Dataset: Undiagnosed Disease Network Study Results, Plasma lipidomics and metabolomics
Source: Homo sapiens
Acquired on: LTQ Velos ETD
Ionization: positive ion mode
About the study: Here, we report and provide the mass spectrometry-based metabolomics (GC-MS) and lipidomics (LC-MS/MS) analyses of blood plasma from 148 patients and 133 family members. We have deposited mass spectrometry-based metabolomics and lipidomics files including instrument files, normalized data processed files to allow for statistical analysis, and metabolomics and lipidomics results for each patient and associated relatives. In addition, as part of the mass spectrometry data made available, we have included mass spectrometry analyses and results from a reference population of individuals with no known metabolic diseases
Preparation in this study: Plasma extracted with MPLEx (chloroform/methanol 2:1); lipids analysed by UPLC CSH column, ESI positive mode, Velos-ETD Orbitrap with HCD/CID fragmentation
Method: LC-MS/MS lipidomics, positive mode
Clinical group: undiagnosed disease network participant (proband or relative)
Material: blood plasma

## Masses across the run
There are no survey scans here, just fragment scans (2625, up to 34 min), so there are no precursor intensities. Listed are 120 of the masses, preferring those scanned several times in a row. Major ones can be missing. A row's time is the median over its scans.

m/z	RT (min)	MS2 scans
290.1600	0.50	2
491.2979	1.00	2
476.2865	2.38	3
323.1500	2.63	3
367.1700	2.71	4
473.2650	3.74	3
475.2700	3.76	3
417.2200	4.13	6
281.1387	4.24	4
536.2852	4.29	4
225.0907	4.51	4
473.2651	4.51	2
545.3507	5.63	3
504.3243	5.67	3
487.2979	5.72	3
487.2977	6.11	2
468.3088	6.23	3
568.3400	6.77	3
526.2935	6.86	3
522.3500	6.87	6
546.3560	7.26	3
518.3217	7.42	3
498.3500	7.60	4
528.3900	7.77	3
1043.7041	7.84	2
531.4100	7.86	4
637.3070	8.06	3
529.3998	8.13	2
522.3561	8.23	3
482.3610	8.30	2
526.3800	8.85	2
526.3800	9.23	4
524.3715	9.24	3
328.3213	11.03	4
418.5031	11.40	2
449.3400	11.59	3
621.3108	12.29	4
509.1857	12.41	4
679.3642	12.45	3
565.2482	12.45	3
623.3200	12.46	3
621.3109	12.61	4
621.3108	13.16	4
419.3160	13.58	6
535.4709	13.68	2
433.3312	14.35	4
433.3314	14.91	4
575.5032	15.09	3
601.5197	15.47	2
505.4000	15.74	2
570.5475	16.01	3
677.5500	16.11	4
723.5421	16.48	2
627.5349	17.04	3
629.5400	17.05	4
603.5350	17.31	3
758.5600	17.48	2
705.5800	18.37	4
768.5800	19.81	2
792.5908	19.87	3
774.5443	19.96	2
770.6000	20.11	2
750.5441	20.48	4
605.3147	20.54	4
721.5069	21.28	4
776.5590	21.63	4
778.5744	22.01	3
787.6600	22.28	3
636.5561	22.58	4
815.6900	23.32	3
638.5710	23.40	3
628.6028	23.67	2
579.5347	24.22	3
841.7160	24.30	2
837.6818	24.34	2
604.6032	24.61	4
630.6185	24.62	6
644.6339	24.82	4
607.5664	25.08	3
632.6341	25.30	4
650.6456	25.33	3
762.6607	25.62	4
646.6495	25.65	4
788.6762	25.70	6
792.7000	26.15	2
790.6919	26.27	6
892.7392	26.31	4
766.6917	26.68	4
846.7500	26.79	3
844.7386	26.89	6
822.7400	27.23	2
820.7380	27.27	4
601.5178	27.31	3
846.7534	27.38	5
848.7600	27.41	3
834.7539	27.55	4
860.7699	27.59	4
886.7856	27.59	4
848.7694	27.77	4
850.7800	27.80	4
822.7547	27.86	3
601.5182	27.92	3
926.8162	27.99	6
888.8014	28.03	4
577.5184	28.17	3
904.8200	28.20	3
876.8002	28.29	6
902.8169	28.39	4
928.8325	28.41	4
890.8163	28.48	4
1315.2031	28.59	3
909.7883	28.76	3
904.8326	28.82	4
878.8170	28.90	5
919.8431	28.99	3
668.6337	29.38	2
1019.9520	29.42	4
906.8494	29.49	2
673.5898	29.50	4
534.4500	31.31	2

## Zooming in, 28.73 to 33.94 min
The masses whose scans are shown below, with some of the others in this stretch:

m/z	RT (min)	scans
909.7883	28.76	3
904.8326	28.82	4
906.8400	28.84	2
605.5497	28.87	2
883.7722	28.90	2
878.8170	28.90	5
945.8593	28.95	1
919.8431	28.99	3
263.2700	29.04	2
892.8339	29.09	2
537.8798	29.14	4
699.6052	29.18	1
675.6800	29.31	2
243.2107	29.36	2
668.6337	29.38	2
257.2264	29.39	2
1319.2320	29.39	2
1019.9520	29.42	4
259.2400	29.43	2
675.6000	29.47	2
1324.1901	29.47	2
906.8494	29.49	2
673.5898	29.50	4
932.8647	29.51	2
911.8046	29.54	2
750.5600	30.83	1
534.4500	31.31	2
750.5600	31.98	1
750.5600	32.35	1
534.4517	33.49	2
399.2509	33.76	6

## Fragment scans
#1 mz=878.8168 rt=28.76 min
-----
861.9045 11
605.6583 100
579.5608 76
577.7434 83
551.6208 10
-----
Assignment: Ion formula probably C55H108NO6+.
Peak formulas, by exact mass:
  605.6583 = C42H85O+

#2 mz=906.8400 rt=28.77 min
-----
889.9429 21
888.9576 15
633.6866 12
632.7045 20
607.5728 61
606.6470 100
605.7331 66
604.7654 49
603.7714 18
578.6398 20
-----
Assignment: Ion formula probably C57H110NO6+. What was isolated is the M+2 isotope of that ion.

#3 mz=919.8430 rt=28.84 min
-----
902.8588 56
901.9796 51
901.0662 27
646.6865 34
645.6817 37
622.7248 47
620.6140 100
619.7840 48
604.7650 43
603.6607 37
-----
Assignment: Ion formula probably C57H111N2O6+. Another ion of the same compound would help confirm this.

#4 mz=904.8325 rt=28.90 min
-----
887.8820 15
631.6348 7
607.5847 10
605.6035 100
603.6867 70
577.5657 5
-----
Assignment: Ion formula probably C57H110NO6+.

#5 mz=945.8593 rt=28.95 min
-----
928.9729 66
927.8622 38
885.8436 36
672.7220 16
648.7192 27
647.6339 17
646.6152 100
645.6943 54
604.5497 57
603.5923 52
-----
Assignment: Ion formula probably C59H113N2O6+. Another ion of the same compound would help confirm this.

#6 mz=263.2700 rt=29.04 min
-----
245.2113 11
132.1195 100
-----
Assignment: Ion formula probably C14H35N2O2+. This scan alone may not settle the call. Much of the strong signal is not assigned to this ion.

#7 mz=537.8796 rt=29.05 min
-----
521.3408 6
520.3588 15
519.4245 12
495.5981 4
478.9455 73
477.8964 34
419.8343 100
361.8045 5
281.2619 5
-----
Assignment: Likely inorganic or metal-containing ion.

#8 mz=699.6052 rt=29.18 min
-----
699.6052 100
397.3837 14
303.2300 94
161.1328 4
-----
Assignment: [M+Na]+ of C47H80O2; probably SE 29:1/18:2, CCCCCC=CCC=CCCCCCCCC(=O)OC1CCC2(C)C(=CCC3C2CCC2(C)C(C(C)CCC(CC)C(C)C)CCC32)C1 or a near isomer.
Peak formulas, by exact mass:
  161.1328 = C12H17+
  303.2300 = C18H32NaO2+
  397.3837 = C29H49+
  699.6052 = precursor

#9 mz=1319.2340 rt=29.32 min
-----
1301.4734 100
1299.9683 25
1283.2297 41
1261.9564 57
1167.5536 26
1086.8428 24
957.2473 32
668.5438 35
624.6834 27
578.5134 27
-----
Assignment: Ion formula probably C90H160NO4+. Another ion of the same compound would help confirm this.

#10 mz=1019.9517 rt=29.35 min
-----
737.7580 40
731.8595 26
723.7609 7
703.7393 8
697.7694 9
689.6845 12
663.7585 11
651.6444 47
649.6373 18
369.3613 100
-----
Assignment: Ion formula probably C72H123O2+. This scan alone may not settle the call.

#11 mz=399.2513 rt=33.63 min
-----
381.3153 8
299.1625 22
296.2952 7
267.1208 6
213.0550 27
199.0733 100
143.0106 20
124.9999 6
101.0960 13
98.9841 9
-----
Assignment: [M+H]+ of C18H39O7P. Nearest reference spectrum Tri(butoxyethyl)phosphate, CCCCOCCOP(=O)(OCCOCCCC)OCCOCCCC; the fit is partial, so an isomer is as likely.
Peak formulas, by exact mass:
  98.9841 = H4O4P+
  101.0960 = C6H13O+
  124.9999 = C2H6O4P+
  143.0106 = C2H8O5P+
  199.0733 = C6H16O5P+
  299.1625 = C12H28O6P+

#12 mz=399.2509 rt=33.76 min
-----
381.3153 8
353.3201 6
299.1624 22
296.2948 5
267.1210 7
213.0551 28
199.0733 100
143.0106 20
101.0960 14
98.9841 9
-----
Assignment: [M+H]+ of C18H39O7P. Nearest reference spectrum Tri(butoxyethyl)phosphate, CCCCOCCOP(=O)(OCCOCCCC)OCCOCCCC; the fit is partial, so an isomer is as likely.
Peak formulas, by exact mass:
  98.9841 = H4O4P+
  101.0960 = C6H13O+
  143.0106 = C2H8O5P+
  199.0733 = C6H16O5P+
  299.1624 = C12H28O6P+

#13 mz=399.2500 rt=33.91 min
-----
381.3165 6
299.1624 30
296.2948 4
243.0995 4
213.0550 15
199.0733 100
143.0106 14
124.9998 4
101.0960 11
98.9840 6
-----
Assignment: Level 3: C18H39O7P | [M+H]+ | Tri(butoxyethyl)phosphate or isomer | CCCCOCCOP(=O)(OCCOCCCC)OCCOCCCC.
Peak formulas, by exact mass:
  98.9840 = H4O4P+
  101.0960 = C6H13O+
  124.9998 = C2H6O4P+
  143.0106 = C2H8O5P+
  199.0733 = C6H16O5P+
  243.0995 = C8H20O6P+
  299.1624 = C12H28O6P+

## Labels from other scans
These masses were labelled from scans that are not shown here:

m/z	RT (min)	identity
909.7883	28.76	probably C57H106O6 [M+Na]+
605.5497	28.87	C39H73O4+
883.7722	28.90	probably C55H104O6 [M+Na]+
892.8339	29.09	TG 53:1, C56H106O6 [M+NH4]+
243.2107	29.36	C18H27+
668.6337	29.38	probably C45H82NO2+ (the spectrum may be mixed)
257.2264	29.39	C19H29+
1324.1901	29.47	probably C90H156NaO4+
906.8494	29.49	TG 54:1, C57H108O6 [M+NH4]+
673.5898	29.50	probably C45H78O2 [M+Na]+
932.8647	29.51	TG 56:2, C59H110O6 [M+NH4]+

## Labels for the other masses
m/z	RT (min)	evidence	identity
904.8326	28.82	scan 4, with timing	probably [M+NH4]+ of the molecule that gives 909.7883 (C57H106O6)
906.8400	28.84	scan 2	perhaps an isotope peak of C57H110NO6+
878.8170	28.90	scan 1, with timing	probably [M+NH4]+ of the molecule that gives 883.7722 (C55H104O6)
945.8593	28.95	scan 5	tentatively C59H113N2O6+
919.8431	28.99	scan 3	tentatively C57H111N2O6+
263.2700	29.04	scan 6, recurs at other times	tentatively C14H35N2O2+ (the spectrum may be mixed) (perhaps background, or a peak's tail)
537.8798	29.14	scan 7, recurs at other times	probably an inorganic or metal-containing ion (perhaps background, or a peak's tail)
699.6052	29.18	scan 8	likely SE 29:1/18:2 or an isomer, C47H80O2 [M+Na]+
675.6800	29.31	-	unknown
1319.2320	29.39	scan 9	tentatively C90H160NO4+
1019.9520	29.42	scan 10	tentatively C72H123O2+
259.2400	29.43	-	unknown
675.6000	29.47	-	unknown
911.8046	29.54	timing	probably [M+Na]+ of the molecule that gives 906.8494 (TG 54:1)
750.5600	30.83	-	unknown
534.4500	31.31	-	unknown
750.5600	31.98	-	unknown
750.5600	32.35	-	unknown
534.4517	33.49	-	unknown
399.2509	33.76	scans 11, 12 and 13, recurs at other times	tentatively Tri(butoxyethyl)phosphate or an isomer, C18H39O7P [M+H]+, usually a lab contaminant (perhaps background, or a peak's tail)

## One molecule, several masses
- At 28.76 min, 2 masses probably come from one molecule, C57H106O6: 909.7883 [M+Na]+ and 904.8326 [M+NH4]+.
- At 28.90 min, 2 masses probably come from one molecule, C55H104O6: 883.7722 [M+Na]+ and 878.8170 [M+NH4]+.
- At 29.49 min, 2 masses probably come from one molecule, TG 54:1 (C57H108O6): 906.8494 [M+NH4]+ and 911.8046 [M+Na]+.